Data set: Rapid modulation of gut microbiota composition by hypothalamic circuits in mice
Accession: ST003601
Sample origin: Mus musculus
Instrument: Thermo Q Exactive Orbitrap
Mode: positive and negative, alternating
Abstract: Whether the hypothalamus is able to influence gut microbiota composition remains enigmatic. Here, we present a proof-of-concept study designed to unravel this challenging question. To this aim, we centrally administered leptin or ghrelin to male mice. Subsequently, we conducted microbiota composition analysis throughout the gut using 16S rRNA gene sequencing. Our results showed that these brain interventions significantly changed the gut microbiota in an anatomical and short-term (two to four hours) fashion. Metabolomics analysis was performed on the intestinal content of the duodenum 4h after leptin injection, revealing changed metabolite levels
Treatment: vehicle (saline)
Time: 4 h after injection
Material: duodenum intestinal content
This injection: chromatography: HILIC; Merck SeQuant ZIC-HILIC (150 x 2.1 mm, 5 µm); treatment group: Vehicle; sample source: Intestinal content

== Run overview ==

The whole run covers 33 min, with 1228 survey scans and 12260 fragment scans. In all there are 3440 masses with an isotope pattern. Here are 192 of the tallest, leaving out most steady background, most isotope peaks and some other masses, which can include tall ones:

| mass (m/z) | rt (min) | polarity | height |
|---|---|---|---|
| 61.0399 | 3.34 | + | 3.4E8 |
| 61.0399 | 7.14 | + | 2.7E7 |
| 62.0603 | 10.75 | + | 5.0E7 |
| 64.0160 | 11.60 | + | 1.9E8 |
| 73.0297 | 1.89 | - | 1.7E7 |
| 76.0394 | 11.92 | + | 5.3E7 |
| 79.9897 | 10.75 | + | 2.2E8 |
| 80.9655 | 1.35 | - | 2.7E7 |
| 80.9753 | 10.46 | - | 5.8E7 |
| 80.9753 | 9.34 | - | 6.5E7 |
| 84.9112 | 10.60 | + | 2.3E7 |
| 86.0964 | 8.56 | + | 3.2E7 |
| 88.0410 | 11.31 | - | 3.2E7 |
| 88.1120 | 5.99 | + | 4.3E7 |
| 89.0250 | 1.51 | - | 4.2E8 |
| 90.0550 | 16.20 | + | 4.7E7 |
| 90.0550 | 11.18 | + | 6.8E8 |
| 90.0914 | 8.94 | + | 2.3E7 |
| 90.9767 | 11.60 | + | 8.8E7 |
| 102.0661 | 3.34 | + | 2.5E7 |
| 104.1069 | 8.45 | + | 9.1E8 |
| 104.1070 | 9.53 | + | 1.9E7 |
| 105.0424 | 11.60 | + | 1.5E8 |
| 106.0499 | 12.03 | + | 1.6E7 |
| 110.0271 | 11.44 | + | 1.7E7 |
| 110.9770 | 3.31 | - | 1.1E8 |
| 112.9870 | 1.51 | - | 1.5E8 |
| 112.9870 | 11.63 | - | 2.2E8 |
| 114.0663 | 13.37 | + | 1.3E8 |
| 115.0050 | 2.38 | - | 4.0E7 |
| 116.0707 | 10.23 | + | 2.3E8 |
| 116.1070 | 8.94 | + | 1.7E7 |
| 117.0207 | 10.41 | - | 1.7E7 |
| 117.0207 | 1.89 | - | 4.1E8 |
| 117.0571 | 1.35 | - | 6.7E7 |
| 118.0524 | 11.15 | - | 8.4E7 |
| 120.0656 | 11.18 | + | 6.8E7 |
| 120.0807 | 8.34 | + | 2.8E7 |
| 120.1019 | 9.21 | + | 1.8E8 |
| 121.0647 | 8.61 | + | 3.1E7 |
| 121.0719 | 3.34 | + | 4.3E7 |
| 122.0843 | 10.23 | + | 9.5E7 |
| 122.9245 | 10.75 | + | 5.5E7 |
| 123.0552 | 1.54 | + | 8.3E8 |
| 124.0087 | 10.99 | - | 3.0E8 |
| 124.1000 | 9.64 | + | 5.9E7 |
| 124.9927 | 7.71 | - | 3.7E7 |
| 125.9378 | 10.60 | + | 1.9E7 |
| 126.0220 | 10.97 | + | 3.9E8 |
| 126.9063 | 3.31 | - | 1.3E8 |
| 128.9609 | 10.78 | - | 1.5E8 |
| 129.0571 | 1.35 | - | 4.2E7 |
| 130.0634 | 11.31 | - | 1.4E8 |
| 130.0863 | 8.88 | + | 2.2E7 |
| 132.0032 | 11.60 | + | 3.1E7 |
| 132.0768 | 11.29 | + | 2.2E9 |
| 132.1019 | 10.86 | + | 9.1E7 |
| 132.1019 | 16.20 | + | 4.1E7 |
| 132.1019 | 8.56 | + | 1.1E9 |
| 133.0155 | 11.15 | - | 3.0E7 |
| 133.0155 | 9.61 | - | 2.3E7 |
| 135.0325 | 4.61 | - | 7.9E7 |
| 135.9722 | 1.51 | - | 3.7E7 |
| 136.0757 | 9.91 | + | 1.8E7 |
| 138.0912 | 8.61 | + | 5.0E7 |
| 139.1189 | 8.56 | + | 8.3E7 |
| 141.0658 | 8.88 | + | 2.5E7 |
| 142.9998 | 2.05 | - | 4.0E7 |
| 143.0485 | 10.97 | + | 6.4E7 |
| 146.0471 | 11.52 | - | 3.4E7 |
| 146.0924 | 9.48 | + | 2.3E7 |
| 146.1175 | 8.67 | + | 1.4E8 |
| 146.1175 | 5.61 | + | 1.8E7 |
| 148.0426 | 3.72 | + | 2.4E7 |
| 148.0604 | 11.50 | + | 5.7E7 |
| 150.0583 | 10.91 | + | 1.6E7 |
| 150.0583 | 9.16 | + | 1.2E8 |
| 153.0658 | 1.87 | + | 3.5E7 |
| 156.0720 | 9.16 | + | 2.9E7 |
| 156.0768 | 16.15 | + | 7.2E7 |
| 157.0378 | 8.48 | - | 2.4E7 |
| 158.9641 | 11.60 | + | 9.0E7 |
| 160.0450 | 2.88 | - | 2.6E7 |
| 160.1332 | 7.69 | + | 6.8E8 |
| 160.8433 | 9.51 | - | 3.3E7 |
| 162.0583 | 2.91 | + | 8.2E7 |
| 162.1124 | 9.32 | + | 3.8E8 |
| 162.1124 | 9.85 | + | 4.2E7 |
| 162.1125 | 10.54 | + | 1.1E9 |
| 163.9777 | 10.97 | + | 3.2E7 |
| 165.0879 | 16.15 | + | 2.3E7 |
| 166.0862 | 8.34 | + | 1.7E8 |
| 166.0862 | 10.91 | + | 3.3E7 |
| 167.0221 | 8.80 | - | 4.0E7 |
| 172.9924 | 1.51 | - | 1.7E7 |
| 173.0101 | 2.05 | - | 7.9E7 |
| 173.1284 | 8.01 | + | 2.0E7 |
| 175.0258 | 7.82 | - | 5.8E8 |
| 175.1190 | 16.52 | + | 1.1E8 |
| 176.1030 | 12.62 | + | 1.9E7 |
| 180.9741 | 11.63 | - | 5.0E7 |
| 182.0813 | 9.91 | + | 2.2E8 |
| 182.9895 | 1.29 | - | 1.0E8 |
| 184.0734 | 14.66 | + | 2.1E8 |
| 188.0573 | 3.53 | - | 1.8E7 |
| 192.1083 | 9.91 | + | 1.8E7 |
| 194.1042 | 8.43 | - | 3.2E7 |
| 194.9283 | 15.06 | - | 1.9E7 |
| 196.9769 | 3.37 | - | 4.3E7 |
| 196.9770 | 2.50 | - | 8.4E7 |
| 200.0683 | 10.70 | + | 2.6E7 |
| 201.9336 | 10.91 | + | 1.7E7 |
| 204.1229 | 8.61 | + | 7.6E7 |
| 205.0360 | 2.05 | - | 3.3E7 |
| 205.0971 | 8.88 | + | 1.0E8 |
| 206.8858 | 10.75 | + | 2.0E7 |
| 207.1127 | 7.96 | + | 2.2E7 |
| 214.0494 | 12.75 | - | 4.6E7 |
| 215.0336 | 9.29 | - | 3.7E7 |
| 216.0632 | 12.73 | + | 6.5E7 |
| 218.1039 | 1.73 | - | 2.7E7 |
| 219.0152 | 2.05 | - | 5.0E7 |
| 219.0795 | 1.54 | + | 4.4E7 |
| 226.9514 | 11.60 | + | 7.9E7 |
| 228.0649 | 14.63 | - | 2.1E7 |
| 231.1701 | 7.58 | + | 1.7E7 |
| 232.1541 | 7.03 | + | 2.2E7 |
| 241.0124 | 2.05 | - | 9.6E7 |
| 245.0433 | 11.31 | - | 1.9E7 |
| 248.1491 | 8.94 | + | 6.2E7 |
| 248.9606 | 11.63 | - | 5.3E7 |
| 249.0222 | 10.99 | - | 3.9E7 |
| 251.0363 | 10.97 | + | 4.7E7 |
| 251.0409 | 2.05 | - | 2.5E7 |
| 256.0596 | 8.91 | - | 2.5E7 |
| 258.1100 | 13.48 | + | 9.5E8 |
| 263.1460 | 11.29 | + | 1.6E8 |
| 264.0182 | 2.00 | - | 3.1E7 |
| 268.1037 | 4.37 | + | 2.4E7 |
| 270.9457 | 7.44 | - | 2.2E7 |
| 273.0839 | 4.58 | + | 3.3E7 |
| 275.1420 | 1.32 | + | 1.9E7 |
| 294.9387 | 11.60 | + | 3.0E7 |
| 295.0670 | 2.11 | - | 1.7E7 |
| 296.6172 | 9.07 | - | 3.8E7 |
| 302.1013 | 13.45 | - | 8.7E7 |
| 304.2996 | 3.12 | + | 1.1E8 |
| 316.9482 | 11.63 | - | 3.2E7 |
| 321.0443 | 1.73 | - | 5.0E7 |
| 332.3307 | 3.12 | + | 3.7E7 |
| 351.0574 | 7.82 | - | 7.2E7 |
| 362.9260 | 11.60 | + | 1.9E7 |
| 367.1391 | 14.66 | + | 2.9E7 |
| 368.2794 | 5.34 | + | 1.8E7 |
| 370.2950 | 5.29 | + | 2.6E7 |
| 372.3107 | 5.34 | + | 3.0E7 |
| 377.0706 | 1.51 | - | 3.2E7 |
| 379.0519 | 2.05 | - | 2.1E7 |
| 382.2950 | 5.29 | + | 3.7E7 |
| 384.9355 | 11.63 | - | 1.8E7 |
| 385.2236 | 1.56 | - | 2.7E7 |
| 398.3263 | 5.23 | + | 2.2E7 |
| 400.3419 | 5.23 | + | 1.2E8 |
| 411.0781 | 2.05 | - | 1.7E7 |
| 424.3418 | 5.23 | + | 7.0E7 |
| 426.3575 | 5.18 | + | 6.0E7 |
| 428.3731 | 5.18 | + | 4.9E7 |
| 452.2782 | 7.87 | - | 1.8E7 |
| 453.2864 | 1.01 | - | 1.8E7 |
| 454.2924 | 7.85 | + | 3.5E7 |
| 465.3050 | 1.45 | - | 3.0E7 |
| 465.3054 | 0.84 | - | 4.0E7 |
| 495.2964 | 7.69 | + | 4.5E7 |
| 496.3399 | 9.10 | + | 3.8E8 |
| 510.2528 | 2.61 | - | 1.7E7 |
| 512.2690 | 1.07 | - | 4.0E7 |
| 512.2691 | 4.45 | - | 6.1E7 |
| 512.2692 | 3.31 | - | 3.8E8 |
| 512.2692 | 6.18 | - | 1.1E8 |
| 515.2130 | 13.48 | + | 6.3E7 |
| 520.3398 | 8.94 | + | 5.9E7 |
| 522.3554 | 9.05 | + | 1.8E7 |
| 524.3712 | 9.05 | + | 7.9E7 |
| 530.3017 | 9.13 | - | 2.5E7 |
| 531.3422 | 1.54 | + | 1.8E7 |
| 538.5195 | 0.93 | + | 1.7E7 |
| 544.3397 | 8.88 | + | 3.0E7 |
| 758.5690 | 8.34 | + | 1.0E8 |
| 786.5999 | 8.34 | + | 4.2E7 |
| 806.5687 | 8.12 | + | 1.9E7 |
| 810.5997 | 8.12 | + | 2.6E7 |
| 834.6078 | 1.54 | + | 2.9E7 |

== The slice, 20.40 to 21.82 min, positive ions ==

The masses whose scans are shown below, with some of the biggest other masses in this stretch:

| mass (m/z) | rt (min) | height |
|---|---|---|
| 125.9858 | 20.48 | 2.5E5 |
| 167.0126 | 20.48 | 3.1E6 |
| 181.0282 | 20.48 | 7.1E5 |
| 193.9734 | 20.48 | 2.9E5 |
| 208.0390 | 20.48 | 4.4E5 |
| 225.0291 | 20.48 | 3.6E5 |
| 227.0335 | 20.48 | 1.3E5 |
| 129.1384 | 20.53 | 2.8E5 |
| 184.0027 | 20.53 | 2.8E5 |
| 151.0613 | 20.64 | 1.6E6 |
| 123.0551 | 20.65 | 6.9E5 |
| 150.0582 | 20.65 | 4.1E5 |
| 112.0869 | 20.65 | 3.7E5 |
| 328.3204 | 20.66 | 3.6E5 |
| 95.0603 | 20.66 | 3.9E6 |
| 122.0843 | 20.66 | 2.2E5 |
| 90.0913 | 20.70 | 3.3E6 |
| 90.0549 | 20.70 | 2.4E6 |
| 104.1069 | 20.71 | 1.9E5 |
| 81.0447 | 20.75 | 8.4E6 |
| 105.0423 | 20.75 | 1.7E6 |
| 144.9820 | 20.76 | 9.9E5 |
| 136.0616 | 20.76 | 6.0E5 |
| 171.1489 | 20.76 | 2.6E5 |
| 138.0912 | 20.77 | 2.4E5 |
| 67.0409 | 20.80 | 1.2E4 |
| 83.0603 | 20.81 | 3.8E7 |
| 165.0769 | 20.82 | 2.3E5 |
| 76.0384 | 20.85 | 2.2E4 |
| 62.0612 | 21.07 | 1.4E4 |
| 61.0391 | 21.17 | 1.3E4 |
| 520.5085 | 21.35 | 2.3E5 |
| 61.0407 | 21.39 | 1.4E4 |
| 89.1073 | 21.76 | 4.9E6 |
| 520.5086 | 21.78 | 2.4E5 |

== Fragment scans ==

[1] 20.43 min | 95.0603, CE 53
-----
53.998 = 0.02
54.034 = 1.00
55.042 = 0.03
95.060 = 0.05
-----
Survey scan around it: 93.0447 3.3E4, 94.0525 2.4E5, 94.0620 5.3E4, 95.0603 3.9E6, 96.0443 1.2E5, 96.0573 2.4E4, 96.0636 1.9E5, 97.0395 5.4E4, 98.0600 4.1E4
Composition C5H7N2+; not identified further. Confidence 1.00.
Annotated peaks:
- m/z 54.034 C3H4N+
- m/z 95.060 precursor

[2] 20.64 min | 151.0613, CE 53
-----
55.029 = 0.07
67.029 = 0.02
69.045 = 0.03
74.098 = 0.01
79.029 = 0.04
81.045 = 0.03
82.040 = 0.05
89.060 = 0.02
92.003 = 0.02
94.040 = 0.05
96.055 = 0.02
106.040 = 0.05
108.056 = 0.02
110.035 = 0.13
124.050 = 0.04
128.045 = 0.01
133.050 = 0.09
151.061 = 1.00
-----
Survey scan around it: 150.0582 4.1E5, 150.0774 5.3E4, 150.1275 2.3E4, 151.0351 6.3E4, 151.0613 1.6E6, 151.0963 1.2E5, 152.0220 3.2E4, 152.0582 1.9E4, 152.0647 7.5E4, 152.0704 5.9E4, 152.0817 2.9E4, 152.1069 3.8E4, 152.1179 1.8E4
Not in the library, but it fragments like Hypoxanthine (O=c1[nH]cnc2[nH]cnc12) offset by +14.0157 = +CH2. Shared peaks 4, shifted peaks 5. Likely C6H6N4O, observed as [M+H]+. The link is tentative.
Annotated peaks:
- m/z 55.029 C2H3N2+
- m/z 67.029 C3H3N2+
- m/z 69.045 C3H5N2+
- m/z 79.029 C4H3N2+
- m/z 81.045 C4H5N2+
- m/z 82.040 C3H4N3+
- m/z 94.040 C4H4N3+
- m/z 96.055 C4H6N3+
- m/z 106.040 C5H4N3+
- m/z 108.056 C5H6N3+
- m/z 110.035 C4H4N3O+
- m/z 124.050 C5H6N3O+
- m/z 133.050 C6H5N4+
- m/z 151.061 precursor

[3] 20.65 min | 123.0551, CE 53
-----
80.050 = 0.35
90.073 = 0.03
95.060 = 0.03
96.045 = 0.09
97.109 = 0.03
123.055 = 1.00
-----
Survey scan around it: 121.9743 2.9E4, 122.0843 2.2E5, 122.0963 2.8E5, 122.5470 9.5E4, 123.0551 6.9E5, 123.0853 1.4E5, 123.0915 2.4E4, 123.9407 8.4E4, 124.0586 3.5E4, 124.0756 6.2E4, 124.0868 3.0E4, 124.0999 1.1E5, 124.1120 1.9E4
[M+H]+ of C6H6N2O, probably Nicotinamide, NC(=O)c1cccnc1. Confidence 0.71.
Annotated peaks:
- m/z 80.050 C5H6N+
- m/z 95.060 C5H7N2+
- m/z 96.045 C5H6NO+
- m/z 123.055 precursor
Possible structures for C6H6N2O [M+H]+ (probability):
- Nicotinamide, NC(=O)c1cccnc1: 0.71
- Isonicotinamide, NC(=O)c1ccncc1: 0.04
- none of these: 0.25

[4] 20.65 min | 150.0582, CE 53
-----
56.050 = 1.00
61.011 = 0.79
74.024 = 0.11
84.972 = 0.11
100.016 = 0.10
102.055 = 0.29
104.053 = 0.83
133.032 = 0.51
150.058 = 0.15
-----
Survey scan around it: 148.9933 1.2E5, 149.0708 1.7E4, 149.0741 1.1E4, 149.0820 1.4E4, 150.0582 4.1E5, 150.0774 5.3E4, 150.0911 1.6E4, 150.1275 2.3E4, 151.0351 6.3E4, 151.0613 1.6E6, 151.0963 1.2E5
Level 2: Methionine | C5H11NO2S | [M+H]+ | CSCCC(N)C(=O)O Stereochemistry is not determined.
Annotated peaks:
- m/z 56.050 C3H6N+
- m/z 61.011 C2H5S+
- m/z 102.055 C4H8NO2+
- m/z 104.053 C4H10NS+
- m/z 133.032 C5H9O2S+
- m/z 150.058 precursor

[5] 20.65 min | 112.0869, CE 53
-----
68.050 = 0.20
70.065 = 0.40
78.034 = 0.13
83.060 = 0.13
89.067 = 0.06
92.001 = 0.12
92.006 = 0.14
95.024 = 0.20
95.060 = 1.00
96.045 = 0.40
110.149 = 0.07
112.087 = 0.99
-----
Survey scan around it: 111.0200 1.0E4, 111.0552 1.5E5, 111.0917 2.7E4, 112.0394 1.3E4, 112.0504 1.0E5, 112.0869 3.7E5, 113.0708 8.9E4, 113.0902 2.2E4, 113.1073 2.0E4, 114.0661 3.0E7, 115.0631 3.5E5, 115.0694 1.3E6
Composition C5H10N3+; not identified further. A better scan would help confirm this. Confidence 0.98.
Annotated peaks:
- m/z 68.050 C4H6N+
- m/z 70.065 C4H8N+
- m/z 83.060 C4H7N2+
- m/z 95.060 C5H7N2+
- m/z 112.087 precursor
Possible structures for C5H9N3 [M+H]+ (probability):
- 2,5-dihydropyrrole-1-carboximidamide, N=C(N)N1CC=CC1: 0.26
- 5-imino-3,4-dihydro-2H-pyridin-6-amine, N=C1CCCN=C1N: 0.06
- none of these: 0.68

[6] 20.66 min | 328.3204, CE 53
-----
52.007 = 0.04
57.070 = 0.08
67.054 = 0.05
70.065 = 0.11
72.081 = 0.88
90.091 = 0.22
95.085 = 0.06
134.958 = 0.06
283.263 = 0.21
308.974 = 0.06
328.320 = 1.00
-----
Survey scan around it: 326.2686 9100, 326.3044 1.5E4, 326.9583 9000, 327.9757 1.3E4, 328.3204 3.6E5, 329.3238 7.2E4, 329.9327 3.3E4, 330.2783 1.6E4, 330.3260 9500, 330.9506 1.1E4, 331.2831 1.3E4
Likely formula C20H41NO2 ([M+H]+, ion C20H42NO2+). Confidence 0.97.
Annotated peaks:
- m/z 57.070 C4H9+
- m/z 67.054 C5H7+
- m/z 70.065 C4H8N+
- m/z 72.081 C4H10N+
- m/z 90.091 C4H12NO+
- m/z 95.085 C7H11+
- m/z 283.263 C18H35O2+
- m/z 328.320 precursor
Possible structures for C20H41NO2 [M+H]+ (probability):
- 2-(dimethylamino)ethyl hexadecanoate, CCCCCCCCCCCCCCCC(=O)OCCN(C)C: 0.16
- 1-(dimethylamino)ethyl hexadecanoate, CCCCCCCCCCCCCCCC(=O)OC(C)N(C)C: 0.09
- none of these: 0.75

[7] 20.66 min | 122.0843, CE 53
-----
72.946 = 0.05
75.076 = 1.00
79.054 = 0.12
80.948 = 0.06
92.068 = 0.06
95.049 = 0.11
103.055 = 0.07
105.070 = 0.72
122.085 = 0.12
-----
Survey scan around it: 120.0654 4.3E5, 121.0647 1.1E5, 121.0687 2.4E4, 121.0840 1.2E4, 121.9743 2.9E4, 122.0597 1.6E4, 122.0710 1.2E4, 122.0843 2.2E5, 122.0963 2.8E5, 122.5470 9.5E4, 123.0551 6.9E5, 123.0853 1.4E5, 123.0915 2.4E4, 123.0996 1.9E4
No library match. No formula scored well. Low-mass fragments fit 79.054 C6H7+. The spectrum may be mixed.

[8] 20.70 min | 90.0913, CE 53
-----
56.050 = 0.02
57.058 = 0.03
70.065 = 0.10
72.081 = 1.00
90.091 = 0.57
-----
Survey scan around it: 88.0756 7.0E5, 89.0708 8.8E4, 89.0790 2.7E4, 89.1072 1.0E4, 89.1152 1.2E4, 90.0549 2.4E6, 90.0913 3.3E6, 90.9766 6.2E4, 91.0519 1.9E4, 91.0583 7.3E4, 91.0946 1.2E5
[M+H]+ of C4H11NO, probably Dimethylethanolamine, CN(C)CCO. Confidence 0.77.
Annotated peaks:
- m/z 72.081 C4H10N+
- m/z 90.091 precursor
Possible structures for C4H11NO [M+H]+ (probability):
- Dimethylethanolamine, CN(C)CCO: 0.77
- none of these: 0.23

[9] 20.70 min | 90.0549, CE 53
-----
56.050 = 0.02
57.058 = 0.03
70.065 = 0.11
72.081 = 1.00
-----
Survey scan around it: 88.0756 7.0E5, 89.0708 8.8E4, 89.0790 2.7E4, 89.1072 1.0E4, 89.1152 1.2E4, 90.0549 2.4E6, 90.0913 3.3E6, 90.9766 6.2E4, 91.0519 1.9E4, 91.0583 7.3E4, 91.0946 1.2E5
Composition C3H8NO2+; not identified further. Much of the strong signal is not assigned to this ion. The spectrum may be mixed.

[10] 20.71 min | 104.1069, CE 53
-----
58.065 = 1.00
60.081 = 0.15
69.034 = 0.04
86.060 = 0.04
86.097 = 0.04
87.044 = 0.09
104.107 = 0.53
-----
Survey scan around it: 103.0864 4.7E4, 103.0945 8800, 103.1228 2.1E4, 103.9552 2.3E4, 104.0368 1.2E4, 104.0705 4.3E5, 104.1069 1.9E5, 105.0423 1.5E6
Composition C5H14NO+; not identified further. Confidence 1.00.
Annotated peaks:
- m/z 58.065 C3H8N+
- m/z 60.081 C3H10N+
- m/z 104.107 precursor

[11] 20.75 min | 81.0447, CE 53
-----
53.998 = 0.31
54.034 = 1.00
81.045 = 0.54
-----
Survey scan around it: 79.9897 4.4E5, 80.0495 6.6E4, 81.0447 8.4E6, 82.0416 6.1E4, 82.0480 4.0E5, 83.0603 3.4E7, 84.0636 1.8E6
Likely formula C4H4N2 ([M+H]+, ion C4H5N2+). Confidence 0.81.
Annotated peaks:
- m/z 54.034 C3H4N+
- m/z 81.045 precursor
Possible structures for C4H4N2 [M+H]+ (probability):
- Pyrimidine, c1cncnc1: 0.37
- Pyrazine, c1cnccn1: 0.28
- Pyridazine, c1ccnnc1: 0.11
- none of these: 0.24

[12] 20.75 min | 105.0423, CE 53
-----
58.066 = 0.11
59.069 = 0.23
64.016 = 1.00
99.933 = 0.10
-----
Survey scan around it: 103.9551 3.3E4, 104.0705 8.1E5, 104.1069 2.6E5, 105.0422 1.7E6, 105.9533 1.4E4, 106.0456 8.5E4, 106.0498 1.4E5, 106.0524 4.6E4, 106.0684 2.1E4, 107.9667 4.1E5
Composition C4H6N2Na+; not identified further. Another ion of the same compound would help confirm this. Confidence 0.98.
Annotated peaks:
- m/z 64.016 C2H3NNa+

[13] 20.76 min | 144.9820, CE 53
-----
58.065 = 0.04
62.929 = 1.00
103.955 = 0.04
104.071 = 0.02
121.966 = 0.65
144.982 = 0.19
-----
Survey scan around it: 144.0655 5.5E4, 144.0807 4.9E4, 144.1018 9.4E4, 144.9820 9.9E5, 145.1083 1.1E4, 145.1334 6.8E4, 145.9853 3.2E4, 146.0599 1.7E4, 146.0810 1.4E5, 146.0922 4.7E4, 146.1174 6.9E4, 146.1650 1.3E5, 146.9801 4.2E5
Reads as inorganic or metal-containing ion. Confidence 0.80.

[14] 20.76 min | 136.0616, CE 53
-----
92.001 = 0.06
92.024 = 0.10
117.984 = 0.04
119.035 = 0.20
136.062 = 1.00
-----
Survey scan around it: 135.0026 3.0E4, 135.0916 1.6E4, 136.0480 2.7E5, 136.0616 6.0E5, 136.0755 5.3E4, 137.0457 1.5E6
Composition C5H6N5+; not identified further. Confidence 1.00. Class: Imidazopyrimidines.
Annotated peaks:
- m/z 92.024 C4H2N3+
- m/z 119.035 C5H3N4+
- m/z 136.062 precursor

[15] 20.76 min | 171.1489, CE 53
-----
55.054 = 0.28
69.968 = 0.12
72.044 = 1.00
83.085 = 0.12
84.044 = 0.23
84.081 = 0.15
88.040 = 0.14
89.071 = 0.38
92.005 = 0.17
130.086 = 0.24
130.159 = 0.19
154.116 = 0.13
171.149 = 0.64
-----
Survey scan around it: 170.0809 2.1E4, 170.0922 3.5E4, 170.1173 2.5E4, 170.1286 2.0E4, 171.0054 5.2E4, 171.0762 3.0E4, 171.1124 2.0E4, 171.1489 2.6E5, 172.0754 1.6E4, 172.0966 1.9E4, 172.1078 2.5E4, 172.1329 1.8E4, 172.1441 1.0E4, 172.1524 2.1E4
[M+H]+ of C9H18N2O; best candidate, uncertain: 3-Cyclohexyl-1,1-dimethylurea, CN(C)C(=O)NC1CCCCC1. Confidence 0.60.
Annotated peaks:
- m/z 55.054 C4H7+
- m/z 72.044 C3H6NO+
- m/z 83.085 C6H11+
- m/z 84.044 C4H6NO+
- m/z 84.081 C5H10N+
- m/z 89.071 C3H9N2O+
- m/z 171.149 precursor
Possible structures for C9H18N2O [M+H]+ (probability):
- 3-Cyclohexyl-1,1-dimethylurea, CN(C)C(=O)NC1CCCCC1: 0.60
- N,N,4,4,6-pentamethyl-5,6-dihydro-1,3-oxazin-2-amine, CC1CC(C)(C)N=C(N(C)C)O1: 0.10
- none of these: 0.30

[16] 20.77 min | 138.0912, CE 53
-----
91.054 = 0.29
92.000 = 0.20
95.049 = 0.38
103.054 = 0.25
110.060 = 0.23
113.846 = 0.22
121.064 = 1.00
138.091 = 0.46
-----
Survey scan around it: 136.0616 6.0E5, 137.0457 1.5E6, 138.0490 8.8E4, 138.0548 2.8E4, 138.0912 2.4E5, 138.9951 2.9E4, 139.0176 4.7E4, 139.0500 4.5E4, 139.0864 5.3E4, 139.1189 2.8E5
Composition C8H12NO+; not identified further. Confidence 1.00.
Annotated peaks:
- m/z 91.054 C7H7+
- m/z 95.049 C6H7O+
- m/z 103.054 C8H7+
- m/z 110.060 C6H8NO+
- m/z 121.064 C8H9O+
- m/z 138.091 precursor

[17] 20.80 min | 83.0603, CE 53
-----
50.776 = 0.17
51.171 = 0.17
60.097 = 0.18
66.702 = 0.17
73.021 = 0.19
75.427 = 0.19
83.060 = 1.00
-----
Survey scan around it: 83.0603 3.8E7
Composition C4H7N2+; not identified further. A better scan would help confirm this. Much of the strong signal is not assigned to this ion.

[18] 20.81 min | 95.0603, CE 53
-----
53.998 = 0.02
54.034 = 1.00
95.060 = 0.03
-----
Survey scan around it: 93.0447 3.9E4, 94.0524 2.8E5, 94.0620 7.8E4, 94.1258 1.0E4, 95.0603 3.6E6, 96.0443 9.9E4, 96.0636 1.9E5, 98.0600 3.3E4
Composition C5H7N2+; not identified further. Confidence 1.00.
Annotated peaks:
- m/z 54.034 C3H4N+
- m/z 95.060 precursor

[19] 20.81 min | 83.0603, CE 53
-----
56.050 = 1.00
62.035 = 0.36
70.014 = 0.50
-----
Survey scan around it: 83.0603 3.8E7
Likely formula C4H6N2 ([M+H]+, ion C4H7N2+). Confidence 0.84.
Annotated peaks:
- m/z 56.050 C3H6N+
Possible structures for C4H6N2 [M+H]+ (probability):
- Fomepizole, Cc1cn[nH]c1: 0.41
- 1-Methylimidazole, Cn1ccnc1: 0.10
- 4-methylimidazole, Cc1cnc[nH]1: 0.05
- none of these: 0.44

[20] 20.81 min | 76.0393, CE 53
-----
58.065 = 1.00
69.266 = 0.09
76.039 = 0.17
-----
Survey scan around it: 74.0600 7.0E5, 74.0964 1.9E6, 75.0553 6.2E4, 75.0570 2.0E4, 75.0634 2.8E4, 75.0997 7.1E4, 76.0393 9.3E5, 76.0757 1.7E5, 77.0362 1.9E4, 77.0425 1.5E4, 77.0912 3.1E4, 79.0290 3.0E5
Composition C2H6NO2+; not identified further. A better scan would help confirm this. Much of the strong signal is not assigned to this ion.

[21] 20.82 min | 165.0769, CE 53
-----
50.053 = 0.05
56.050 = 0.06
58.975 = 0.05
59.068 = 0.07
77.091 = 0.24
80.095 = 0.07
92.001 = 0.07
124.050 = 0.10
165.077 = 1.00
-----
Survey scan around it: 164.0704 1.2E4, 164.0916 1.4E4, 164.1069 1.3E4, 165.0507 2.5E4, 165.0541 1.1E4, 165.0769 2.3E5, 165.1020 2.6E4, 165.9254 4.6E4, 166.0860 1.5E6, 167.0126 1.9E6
Composition C7H9N4O+; not identified further. A better scan would help confirm this.

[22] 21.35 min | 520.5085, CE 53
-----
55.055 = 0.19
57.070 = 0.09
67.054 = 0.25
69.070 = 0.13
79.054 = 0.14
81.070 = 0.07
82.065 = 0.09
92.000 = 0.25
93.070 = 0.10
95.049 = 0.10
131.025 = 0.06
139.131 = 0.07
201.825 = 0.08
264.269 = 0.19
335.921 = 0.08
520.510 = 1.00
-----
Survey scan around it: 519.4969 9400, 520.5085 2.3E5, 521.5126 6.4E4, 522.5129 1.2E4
Cer 18:1;O2/16:0, C34H67NO3, [M+H-H2O]+; ceramide by its class-specific fragments.
Annotated peaks:
- m/z 55.055 C4H7+
- m/z 57.070 C4H9+
- m/z 67.054 C5H7+
- m/z 69.070 C5H9+
- m/z 79.054 C6H7+
- m/z 81.070 C6H9+
- m/z 82.065 C5H8N+
- m/z 93.070 C7H9+
- m/z 95.049 C6H7O+
- m/z 264.269 C18H34N+
- m/z 520.510 precursor

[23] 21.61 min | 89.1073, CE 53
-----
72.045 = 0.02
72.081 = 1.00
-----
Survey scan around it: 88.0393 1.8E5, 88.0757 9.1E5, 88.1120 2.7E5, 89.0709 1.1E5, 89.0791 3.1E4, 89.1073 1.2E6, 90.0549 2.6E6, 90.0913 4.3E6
C4H12N2, seen as [M+H]+; assigned to Putrescine, NCCCCN. Confidence 0.91.
Annotated peaks:
- m/z 72.081 C4H10N+
Possible structures for C4H12N2 [M+H]+ (probability):
- Putrescine, NCCCCN: 0.91
- none of these: 0.09

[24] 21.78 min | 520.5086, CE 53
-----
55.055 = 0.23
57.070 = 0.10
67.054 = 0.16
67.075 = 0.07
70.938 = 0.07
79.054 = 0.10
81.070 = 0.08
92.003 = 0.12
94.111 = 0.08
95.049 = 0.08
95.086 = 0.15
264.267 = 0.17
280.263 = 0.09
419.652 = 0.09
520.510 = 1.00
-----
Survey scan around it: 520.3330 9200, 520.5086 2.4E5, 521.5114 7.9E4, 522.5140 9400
Tentatively the lipid Cer 34:1;O2 (C34H67NO3, [M+H-H2O]+). Confidence 0.61.
Annotated peaks:
- m/z 55.055 C4H7+
- m/z 57.070 C4H9+
- m/z 67.054 C5H7+
- m/z 79.054 C6H7+
- m/z 81.070 C6H9+
- m/z 95.049 C6H7O+
- m/z 95.086 C7H11+
- m/z 280.263 C18H34NO+
- m/z 520.510 precursor

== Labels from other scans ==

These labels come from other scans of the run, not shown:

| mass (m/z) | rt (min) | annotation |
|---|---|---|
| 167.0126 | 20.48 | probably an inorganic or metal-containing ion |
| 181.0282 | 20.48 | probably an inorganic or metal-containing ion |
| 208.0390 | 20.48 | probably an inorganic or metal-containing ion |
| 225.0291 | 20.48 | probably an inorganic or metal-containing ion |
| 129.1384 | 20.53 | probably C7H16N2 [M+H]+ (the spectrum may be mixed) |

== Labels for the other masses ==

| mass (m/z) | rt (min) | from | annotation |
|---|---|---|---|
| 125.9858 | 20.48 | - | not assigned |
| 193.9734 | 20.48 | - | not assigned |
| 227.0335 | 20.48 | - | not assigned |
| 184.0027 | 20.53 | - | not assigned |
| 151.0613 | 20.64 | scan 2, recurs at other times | probably C6H6N4O [M+H]+ (perhaps background, or a peak's tail) |
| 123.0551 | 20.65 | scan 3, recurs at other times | likely Nicotinamide, C6H6N2O [M+H]+ (perhaps background, or a peak's tail) |
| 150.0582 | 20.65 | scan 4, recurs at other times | putatively Methionine, C5H11NO2S [M+H]+ (perhaps background, or a peak's tail) |
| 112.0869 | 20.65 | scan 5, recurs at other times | probably C5H10N3+ (perhaps background, or a peak's tail) |
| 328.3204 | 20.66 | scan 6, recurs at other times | probably C20H41NO2 [M+H]+ (perhaps background, or a peak's tail) |
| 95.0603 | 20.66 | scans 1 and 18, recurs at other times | C5H7N2+ (perhaps background, or a peak's tail) |
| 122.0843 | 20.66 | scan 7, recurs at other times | not assigned (perhaps background, or a peak's tail) |
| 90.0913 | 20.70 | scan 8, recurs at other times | likely Dimethylethanolamine, C4H11NO [M+H]+ (perhaps background, or a peak's tail) |
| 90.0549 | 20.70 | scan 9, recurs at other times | probably C3H8NO2+ (the spectrum may be mixed) (perhaps background, or a peak's tail) |
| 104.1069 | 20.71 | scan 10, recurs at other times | C5H14NO+ (perhaps background, or a peak's tail) |
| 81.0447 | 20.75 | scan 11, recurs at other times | probably C4H4N2 [M+H]+ (perhaps background, or a peak's tail) |
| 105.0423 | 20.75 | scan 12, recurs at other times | probably C4H6N2Na+ (perhaps background, or a peak's tail) |
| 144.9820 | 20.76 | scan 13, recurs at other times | probably an inorganic or metal-containing ion (perhaps background, or a peak's tail) |
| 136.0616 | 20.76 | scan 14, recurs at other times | C5H6N5+ (perhaps background, or a peak's tail) |
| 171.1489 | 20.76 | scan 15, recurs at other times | tentatively 3-Cyclohexyl-1,1-dimethylurea, C9H18N2O [M+H]+ (perhaps background, or a peak's tail) |
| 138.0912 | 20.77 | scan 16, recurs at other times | C8H12NO+ (perhaps background, or a peak's tail) |
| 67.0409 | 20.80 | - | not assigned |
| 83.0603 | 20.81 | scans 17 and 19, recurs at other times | probably C4H6N2 [M+H]+ (perhaps background, or a peak's tail) |
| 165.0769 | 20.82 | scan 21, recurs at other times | probably C7H9N4O+ (perhaps background, or a peak's tail) |
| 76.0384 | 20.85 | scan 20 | probably C2H6NO2+ (the spectrum may be mixed) |
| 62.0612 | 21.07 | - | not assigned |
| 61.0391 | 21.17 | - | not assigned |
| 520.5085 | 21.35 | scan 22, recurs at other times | Cer 18:1;O2/16:0, C34H67NO3 [M+H-H2O]+ (perhaps background, or a peak's tail) |
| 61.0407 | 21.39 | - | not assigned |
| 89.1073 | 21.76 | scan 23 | Putrescine, C4H12N2 [M+H]+ |
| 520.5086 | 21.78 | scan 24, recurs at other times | tentatively Cer 34:1;O2, C34H67NO3 [M+H-H2O]+ (perhaps background, or a peak's tail) |